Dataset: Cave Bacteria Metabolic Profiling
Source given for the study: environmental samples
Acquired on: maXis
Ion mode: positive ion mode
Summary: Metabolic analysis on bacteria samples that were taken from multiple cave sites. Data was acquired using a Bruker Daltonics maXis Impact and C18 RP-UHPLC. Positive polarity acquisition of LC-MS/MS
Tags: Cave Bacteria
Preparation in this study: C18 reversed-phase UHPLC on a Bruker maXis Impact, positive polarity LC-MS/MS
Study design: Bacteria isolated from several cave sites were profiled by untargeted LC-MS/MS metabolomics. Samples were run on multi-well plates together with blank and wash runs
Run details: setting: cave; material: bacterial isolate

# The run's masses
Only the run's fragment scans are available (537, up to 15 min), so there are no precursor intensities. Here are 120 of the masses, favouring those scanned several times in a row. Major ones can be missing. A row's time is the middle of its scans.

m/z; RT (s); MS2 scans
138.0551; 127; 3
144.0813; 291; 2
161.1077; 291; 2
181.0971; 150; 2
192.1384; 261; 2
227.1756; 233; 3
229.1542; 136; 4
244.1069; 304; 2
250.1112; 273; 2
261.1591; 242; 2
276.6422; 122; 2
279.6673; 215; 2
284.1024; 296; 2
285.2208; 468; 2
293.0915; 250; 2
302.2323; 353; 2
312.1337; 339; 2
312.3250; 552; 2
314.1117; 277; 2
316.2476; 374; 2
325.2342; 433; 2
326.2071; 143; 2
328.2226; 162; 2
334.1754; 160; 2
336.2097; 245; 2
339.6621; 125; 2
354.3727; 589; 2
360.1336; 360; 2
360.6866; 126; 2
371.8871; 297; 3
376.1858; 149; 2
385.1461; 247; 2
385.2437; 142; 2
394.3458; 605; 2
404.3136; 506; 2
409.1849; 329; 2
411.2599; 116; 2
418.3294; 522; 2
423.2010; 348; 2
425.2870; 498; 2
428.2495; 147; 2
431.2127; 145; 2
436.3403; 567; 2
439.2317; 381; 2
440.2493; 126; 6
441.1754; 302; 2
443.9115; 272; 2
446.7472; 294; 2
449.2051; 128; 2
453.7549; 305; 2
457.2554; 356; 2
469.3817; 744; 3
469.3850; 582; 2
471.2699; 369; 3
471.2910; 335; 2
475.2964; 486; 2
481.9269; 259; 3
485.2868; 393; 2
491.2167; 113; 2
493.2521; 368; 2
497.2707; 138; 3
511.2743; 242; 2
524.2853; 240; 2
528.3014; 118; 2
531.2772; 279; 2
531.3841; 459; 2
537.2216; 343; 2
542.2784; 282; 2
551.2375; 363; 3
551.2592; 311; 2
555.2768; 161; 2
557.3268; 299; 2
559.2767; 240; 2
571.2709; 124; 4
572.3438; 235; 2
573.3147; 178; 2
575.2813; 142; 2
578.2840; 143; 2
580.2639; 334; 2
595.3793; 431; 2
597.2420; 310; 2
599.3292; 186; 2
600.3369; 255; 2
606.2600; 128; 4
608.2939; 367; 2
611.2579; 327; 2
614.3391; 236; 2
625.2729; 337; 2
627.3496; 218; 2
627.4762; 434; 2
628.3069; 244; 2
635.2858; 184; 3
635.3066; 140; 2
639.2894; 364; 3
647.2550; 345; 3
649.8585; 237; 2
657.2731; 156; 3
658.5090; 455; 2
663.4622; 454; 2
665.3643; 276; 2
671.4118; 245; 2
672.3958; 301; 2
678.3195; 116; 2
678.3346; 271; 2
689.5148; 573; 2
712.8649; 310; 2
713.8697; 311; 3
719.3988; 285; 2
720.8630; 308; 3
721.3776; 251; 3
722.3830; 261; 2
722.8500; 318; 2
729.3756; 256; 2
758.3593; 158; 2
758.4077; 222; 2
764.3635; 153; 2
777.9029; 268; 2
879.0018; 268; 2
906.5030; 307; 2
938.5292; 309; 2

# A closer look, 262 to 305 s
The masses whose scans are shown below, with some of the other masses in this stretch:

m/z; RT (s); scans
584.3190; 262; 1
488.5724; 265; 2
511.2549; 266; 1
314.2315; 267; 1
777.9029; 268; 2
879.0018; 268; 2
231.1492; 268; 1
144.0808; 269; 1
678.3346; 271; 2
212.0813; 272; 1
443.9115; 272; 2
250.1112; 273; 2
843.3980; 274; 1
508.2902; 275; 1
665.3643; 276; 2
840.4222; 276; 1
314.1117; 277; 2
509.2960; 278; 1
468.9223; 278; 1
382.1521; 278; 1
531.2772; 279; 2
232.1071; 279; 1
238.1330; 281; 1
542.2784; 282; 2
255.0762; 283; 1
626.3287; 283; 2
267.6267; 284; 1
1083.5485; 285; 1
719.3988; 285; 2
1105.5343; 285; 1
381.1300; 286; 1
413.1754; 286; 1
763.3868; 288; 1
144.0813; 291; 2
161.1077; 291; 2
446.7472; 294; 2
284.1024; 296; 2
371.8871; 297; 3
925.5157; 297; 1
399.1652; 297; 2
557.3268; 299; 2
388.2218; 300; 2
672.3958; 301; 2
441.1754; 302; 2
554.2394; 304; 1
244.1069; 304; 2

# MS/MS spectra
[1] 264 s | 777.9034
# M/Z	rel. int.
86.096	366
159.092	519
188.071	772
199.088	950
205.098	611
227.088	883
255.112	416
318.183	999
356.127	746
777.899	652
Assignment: By mass alone: 86.096 C5H12N+. No formula scored well. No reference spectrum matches.

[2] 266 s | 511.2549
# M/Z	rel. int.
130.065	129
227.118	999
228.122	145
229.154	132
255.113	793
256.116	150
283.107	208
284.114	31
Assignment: Likely formula C27H34N4O6 ([M+H]+, ion C27H35N4O6+). Confidence 0.95.
Assigned peaks:
- 130.065: C9H8N+
- 227.118: C14H15N2O+
- 229.154: C11H21N2O3+
- 255.113: C15H15N2O2+

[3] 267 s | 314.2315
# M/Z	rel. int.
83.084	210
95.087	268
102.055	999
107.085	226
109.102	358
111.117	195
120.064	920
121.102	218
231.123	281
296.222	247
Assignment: Composition C17H32NO4+; not identified further. Much of the strong signal is not assigned to this ion.

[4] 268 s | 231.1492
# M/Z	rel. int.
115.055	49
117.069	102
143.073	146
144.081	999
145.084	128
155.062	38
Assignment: Likely formula C14H18N2O ([M+H]+, ion C14H19N2O+). Confidence 0.97. Class: Indoles and derivatives.
Assigned peaks:
- 115.055: C9H7+
- 117.069: C9H9+
- 144.081: C10H10N+ (loss of C4H9NO)
Ranked candidates for C14H18N2O [M+H]+:
- N-[2-(1H-indol-3-yl)ethyl]-2-methylpropanamide, CC(C)C(=O)NCCc1c[nH]c2ccccc12 0.07
- tryptamine-C4:0, CCCC(=O)NCCc1c[nH]c2ccccc12 0.06
- not listed 0.87

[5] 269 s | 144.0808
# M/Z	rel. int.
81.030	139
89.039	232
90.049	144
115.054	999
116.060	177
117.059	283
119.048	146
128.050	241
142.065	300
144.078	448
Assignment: Composition C10H10N+; not identified further. May be an in-source fragment.

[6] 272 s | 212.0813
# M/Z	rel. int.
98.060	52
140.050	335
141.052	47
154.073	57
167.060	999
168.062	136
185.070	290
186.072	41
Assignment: Likely formula C12H9N3O ([M+H]+, ion C12H10N3O+). Confidence 0.98.
Assigned peaks:
- 140.050: C10H6N+ (loss of C2H4N2O)
- 167.060: C11H7N2+ (loss of CH3NO)
- 185.070: C11H9N2O+ (loss of HCN)
Ranked candidates for C12H9N3O [M+H]+:
- 9H-Pyrido[3,4-b]indole-1-carboxamide, NC(=O)c1nccc2c1[nH]c1ccccc12 0.45
- 9H-pyrido[3,4-b]indole-3-carboxamide, NC(=O)c1cc2c(cn1)[nH]c1ccccc12 0.14
- 1H-indeno[1,2-b]pyrazine-2-carboxamide, NC(=O)c1cnc2c3ccccc3cc-2[nH]1 0.04
- not listed 0.37

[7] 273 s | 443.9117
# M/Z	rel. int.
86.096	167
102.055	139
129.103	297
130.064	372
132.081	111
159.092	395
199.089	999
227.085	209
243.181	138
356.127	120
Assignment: By mass alone: 102.055 C4H8NO2+, 86.096 C5H12N+. No formula scored well. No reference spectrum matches.

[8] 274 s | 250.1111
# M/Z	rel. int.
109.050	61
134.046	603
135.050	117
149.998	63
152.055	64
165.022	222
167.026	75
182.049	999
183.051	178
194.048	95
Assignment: Likely formula C11H15N5S ([M+H]+, ion C11H16N5S+). Confidence 0.96. Class: Imidazopyrimidines.
Assigned peaks:
- 109.050: C4H5N4+
- 134.046: C5H4N5+
- 165.022: C6H5N4S+ (loss of C5H11N)
- 182.049: C6H8N5S+ (loss of C5H8)
- 194.048: C7H8N5S+ (loss of C4H8)
Ranked candidates for C11H15N5S [M+H]+:
- N-(3-methylbut-2-enyl)-2-methylsulfanyl-7H-purin-6-amine, CSc1nc(NCC=C(C)C)c2[nH]cnc2n1 0.34
- not listed 0.66

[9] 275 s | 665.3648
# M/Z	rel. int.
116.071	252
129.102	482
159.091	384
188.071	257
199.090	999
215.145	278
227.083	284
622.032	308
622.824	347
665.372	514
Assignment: By mass alone: 116.071 C5H10NO2+. No formula scored well. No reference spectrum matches.

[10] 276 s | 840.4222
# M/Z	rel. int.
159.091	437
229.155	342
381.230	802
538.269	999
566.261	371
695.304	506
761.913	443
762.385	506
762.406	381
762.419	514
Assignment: No formula scored well. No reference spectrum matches.

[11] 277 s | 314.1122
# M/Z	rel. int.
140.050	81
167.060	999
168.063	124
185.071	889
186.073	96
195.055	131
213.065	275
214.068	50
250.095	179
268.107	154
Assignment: Tentatively CC(O)C(NC(=O)c1cc2c(cn1)[nH]c1ccccc12)C(=O)O (C16H15N3O4, [M+H]+). Confidence 0.61.
Assigned peaks:
- 140.050: C10H6N+
- 167.060: C11H7N2+
- 185.071: C11H9N2O+
- 195.055: C12H7N2O+
- 213.065: C12H9N2O2+
- 268.107: C15H14N3O2+ (loss of CH2O2)
Ranked candidates for C16H15N3O4 [M+H]+:
- CC(O)C(NC(=O)c1cc2c(cn1)[nH]c1ccccc12)C(=O)O 0.61
- CC(O)C(NC(=O)c1nccc2c1[nH]c1ccccc12)C(=O)O (in silico) 0.04
- not listed 0.35

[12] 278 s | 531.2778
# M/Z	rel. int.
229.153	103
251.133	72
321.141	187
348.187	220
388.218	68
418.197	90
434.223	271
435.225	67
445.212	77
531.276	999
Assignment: Likely formula C25H40N4O7 ([M+Na]+, ion C25H40N4NaO7+). This scan alone may not settle the call. Confidence 0.90.
Assigned peaks:
- 251.133: C8H19N4O5+
- 434.223: C20H33N3NaO6+ (loss of C5H7NO)
- 531.276: precursor

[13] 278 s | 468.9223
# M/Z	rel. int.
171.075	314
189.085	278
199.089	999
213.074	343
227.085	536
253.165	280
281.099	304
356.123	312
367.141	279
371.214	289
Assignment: No formula scored well. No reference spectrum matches.

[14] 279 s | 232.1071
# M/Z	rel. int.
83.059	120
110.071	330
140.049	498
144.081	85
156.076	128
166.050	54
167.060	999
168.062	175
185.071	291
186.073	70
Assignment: Tentative formulas, best first: C12H14N3O2+ 0.50. If right, neutral C12H13N3O2, [M+H]+. Assuming C12H14N3O2+: peaks explained: 185.071 C11H9N2O+, 167.060 C11H7N2+, 156.076 C6H10N3O2+, 144.081 C10H10N+, 140.049 C10H6N+, 110.071 C5H8N3+, 83.059 C4H7N2+. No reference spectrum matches.

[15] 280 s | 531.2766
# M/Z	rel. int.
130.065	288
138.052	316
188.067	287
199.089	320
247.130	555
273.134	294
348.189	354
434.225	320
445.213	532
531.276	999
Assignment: Likely formula C25H40N4O7 ([M+Na]+, ion C25H40N4NaO7+). This scan alone may not settle the call. Confidence 0.85.

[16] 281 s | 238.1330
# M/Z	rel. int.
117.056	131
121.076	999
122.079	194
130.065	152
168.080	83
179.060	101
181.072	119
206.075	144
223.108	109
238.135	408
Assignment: Likely formula C15H15N3 ([M+H]+, ion C15H16N3+). This scan alone may not settle the call. Confidence 0.92.
Assigned peaks:
- 121.076: C7H9N2+
- 130.065: C9H8N+
- 168.080: C12H10N+ (loss of C3H6N2)
- 179.060: C12H7N2+ (loss of C3H9N)
- 238.135: precursor

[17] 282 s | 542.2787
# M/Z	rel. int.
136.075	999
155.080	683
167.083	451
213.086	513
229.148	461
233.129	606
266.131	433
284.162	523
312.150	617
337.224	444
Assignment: No formula scored well. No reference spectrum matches.

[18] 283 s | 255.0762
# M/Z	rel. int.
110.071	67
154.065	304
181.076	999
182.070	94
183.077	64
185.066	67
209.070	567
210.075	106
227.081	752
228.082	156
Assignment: Likely formula C14H10N2O3 ([M+H]+, ion C14H11N2O3+). Confidence 0.94.
Assigned peaks:
- 154.065: C11H8N+
- 181.076: C12H9N2+ (loss of C2H2O3)
- 209.070: C13H9N2O+ (loss of CH2O2)
- 227.081: C13H11N2O2+ (loss of CO)
Ranked candidates for C14H10N2O3 [M+H]+:
- 9H-Pyrido(3,4-b)indole-3-carboxylic acid, 1-acetyl-, CC(=O)c1nc(C(=O)O)cc2c1[nH]c1ccccc12 0.15
- O=C(O)c1cc2c([nH]c3ccccc32)c(C=CO)n1 (in silico) 0.10
- not listed 0.75

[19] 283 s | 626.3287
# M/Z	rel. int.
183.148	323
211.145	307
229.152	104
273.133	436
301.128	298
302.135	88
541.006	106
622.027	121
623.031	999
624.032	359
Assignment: Likely formula C31H43N7O7 ([M+H]+, ion C31H44N7O7+). Much of the strong signal is not assigned to this ion.

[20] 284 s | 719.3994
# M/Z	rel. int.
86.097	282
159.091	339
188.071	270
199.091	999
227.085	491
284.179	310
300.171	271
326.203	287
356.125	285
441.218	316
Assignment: By mass alone: 86.097 C5H12N+. No formula scored well. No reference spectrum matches.

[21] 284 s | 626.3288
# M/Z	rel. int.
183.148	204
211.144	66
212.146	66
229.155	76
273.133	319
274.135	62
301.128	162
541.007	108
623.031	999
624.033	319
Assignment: Likely formula C31H43N7O7 ([M+H]+, ion C31H44N7O7+). Much of the strong signal is not assigned to this ion.

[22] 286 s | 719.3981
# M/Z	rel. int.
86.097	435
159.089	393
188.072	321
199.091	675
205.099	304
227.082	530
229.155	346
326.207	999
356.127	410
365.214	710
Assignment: By mass alone: 86.097 C5H12N+. No formula scored well. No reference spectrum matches.

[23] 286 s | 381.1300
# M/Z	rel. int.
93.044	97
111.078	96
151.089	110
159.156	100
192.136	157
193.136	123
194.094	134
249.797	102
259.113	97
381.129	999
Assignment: Tentative composition C20H22NaO6+. Another ion of the same compound would help confirm this.

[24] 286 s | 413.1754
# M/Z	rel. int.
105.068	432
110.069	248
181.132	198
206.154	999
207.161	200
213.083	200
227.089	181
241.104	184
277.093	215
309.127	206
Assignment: No formula scored well. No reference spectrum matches.

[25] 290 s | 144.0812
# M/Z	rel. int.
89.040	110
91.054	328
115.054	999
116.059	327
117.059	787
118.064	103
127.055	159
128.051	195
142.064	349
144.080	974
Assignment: Composition C10H10N+; not identified further. Confidence 1.00.
Assigned peaks:
- 89.040: C7H5+ (loss of C3H5N)
- 91.054: C7H7+ (loss of C3H3N)
- 115.054: C9H7+ (loss of CH3N)
- 127.055: C10H7+ (loss of NH3)
- 128.051: C9H6N+ (loss of CH4)
- 144.080: precursor

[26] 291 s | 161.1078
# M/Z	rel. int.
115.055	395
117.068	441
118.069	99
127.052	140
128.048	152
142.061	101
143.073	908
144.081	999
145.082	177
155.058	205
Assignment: Tentatively Tryptamine, NCCc1c[nH]c2ccccc12 (C10H12N2, [M+H]+). Confidence 0.61. Class: Indoles and derivatives.
Assigned peaks:
- 115.055: C9H7+ (loss of CH6N2)
- 117.068: C9H9+ (loss of CH4N2)
- 144.081: C10H10N+ (loss of NH3)
Ranked candidates for C10H12N2 [M+H]+:
- Tryptamine, NCCc1c[nH]c2ccccc12 0.61
- not listed 0.39

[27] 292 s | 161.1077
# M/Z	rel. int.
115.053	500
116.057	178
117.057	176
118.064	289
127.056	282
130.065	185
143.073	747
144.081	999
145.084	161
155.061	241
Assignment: Tentatively Tryptamine, NCCc1c[nH]c2ccccc12 (C10H12N2, [M+H]+). Confidence 0.59. Class: Indoles and derivatives.
Assigned peaks:
- 115.053: C9H7+ (loss of CH6N2)
- 118.064: C8H8N+ (loss of C2H5N)
- 130.065: C9H8N+ (loss of CH5N)
- 144.081: C10H10N+ (loss of NH3)
Ranked candidates for C10H12N2 [M+H]+:
- Tryptamine, NCCc1c[nH]c2ccccc12 0.59
- not listed 0.41

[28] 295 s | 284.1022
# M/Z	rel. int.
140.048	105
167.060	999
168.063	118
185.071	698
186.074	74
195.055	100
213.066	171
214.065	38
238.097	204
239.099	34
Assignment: Tentatively 2-(9H-pyrido[3,4-b]indole-3-carbonylamino)propanoic acid, CC(NC(=O)c1cc2c(cn1)[nH]c1ccccc12)C(=O)O (C15H13N3O3, [M+H]+). Confidence 0.51. Class: Indoles and derivatives.
Assigned peaks:
- 140.048: C10H6N+
- 167.060: C11H7N2+
- 185.071: C11H9N2O+ (loss of C4H5NO2)
- 195.055: C12H7N2O+ (loss of C3H7NO2)
- 213.066: C12H9N2O2+ (loss of C3H5NO)
- 238.097: C14H12N3O+ (loss of CH2O2)
Ranked candidates for C15H13N3O3 [M+H]+:
- 2-(9H-pyrido[3,4-b]indole-3-carbonylamino)propanoic acid, CC(NC(=O)c1cc2c(cn1)[nH]c1ccccc12)C(=O)O 0.51
- CC(NC(=O)c1nccc2c1[nH]c1ccccc12)C(=O)O (in silico) 0.08
- not listed 0.41

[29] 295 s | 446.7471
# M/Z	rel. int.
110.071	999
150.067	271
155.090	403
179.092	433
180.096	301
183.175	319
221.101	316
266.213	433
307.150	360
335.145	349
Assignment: No formula scored well. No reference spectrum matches.

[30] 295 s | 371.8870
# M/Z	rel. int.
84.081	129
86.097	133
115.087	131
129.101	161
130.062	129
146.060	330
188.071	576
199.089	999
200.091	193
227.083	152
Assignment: By mass alone: 115.087 C5H11N2O+, 86.097 C5H12N+, 84.081 C5H10N+. No formula scored well. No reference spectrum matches.

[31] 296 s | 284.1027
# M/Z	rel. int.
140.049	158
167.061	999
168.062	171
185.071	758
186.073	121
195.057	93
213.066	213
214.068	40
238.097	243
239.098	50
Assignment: Tentatively 2-(9H-pyrido[3,4-b]indole-3-carbonylamino)propanoic acid, CC(NC(=O)c1cc2c(cn1)[nH]c1ccccc12)C(=O)O (C15H13N3O3, [M+H]+). Confidence 0.51. Class: Indoles and derivatives.
Assigned peaks:
- 140.049: C10H6N+
- 167.061: C11H7N2+
- 185.071: C11H9N2O+ (loss of C4H5NO2)
- 195.057: C12H7N2O+ (loss of C3H7NO2)
- 213.066: C12H9N2O2+ (loss of C3H5NO)
- 238.097: C14H12N3O+ (loss of CH2O2)
Ranked candidates for C15H13N3O3 [M+H]+:
- 2-(9H-pyrido[3,4-b]indole-3-carbonylamino)propanoic acid, CC(NC(=O)c1cc2c(cn1)[nH]c1ccccc12)C(=O)O 0.51
- CC(NC(=O)c1nccc2c1[nH]c1ccccc12)C(=O)O (in silico) 0.08
- not listed 0.41

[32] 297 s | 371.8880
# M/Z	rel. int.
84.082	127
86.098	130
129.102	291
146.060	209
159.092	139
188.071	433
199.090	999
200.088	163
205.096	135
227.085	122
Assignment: By mass alone: 86.098 C5H12N+, 84.082 C5H10N+. No formula scored well. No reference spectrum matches.

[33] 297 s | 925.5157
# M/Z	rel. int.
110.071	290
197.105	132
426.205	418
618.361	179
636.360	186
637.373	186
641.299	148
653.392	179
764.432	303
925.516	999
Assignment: No formula scored well. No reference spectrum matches.

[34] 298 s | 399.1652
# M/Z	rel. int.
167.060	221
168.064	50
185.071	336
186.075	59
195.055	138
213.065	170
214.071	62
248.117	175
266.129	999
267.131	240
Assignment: Likely formula C20H22N4O5 ([M+H]+, ion C20H23N4O5+). Confidence 0.97.
Assigned peaks:
- 167.060: C11H7N2+
- 185.071: C11H9N2O+
- 195.055: C12H7N2O+
- 213.065: C12H9N2O2+
- 248.117: C16H14N3+
- 266.129: C16H16N3O+
Ranked candidates for C20H22N4O5 [M+H]+:
- CC(C)C(NC(=O)c1cc2c(cn1)[nH]c1ccccc12)C(=O)NC(CO)C(=O)O (in silico) 0.20
- not listed 0.80

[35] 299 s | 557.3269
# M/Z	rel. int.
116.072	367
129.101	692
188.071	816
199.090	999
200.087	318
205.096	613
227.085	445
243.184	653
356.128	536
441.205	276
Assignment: By mass alone: 116.072 C5H10NO2+. No formula scored well. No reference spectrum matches.

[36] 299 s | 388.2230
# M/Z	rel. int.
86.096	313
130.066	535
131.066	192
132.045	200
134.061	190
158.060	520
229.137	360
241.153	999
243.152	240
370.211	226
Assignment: Tentative composition C21H30N3O4+. Confidence 0.79.
Assigned peaks:
- 86.096: C5H12N+
- 130.066: C9H8N+
- 132.045: C8H6NO+
- 134.061: C8H8NO+
- 158.060: C10H8NO+
- 241.153: C12H21N2O3+
- 243.152: C15H19N2O+
- 370.211: C21H28N3O3+ (loss of H2O)

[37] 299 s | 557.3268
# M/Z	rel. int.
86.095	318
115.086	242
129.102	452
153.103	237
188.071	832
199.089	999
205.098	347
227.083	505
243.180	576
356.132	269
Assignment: By mass alone: 115.086 C5H11N2O+, 86.095 C5H12N+. No formula scored well. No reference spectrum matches.

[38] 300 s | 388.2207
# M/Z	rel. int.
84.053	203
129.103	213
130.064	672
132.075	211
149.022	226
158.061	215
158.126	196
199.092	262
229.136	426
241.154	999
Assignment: Tentative composition C21H30N3O4+. This scan alone may not settle the call. Confidence 0.78.
Assigned peaks:
- 129.103: C6H13N2O+
- 130.064: C9H8N+
- 132.075: C4H10N3O2+
- 158.061: C10H8NO+
- 229.136: C14H17N2O+
- 241.154: C12H21N2O3+

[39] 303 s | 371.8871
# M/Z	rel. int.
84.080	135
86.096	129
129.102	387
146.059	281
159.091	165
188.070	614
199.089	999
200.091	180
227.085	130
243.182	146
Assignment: By mass alone: 86.096 C5H12N+, 84.080 C5H10N+. No formula scored well. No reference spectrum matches.

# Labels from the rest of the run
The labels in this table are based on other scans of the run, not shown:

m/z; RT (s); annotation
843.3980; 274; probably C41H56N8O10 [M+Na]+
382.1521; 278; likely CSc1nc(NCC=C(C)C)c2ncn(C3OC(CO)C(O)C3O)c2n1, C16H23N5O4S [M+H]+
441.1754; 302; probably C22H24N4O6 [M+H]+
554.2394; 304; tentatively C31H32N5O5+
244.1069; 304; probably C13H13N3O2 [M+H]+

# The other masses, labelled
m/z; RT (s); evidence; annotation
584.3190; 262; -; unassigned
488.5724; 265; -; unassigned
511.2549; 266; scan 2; probably C27H34N4O6 [M+H]+
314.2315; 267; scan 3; probably C17H32NO4+ (the spectrum may be mixed)
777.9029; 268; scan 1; unassigned
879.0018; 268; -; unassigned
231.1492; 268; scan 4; probably C14H18N2O [M+H]+
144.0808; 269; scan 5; probably C10H10N+
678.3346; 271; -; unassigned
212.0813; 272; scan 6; probably C12H9N3O [M+H]+
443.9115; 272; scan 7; unassigned
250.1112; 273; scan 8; probably C11H15N5S [M+H]+
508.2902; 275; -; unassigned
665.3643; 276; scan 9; unassigned
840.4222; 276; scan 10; unassigned
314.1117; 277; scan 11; tentatively CC(O)C(NC(=O)c1cc2c(cn1)[nH]c1ccccc12)C(=O)O, C16H15N3O4 [M+H]+
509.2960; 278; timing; probably [M+H]+ of the molecule that gives 531.2772 (C25H40N4O7)
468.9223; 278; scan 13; unassigned
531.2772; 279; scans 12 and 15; probably C25H40N4O7 [M+Na]+
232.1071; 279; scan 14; unassigned
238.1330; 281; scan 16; probably C15H15N3 [M+H]+
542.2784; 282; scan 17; unassigned
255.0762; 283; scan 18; probably C14H10N2O3 [M+H]+
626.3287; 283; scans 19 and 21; probably C31H43N7O7 [M+H]+ (the spectrum may be mixed)
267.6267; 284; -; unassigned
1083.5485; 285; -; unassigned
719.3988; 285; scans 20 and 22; unassigned
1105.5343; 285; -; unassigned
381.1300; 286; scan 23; tentatively C20H22NaO6+
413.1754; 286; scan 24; unassigned
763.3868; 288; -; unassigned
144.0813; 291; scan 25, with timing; probably [M+H-NH3]+ of the molecule that gives 161.1077 (tentatively Tryptamine)
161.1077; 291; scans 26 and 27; tentatively Tryptamine, C10H12N2 [M+H]+
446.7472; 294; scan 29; unassigned
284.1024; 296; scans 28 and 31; tentatively 2-(9H-pyrido[3,4-b]indole-3-carbonylamino)propanoic acid, C15H13N3O3 [M+H]+
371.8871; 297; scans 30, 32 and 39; unassigned
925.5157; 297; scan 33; unassigned
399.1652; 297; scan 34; probably C20H22N4O5 [M+H]+
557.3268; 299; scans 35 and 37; unassigned
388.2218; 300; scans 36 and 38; tentatively C21H30N3O4+
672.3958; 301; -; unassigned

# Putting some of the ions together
- At 279 s, 2 masses probably come from one molecule, C25H40N4O7: 531.2772 [M+Na]+ and 509.2960 [M+H]+.
- At 291 s, 2 masses probably come from one molecule, tentatively Tryptamine (C10H12N2): 161.1077 [M+H]+ and 144.0813 [M+H-NH3]+.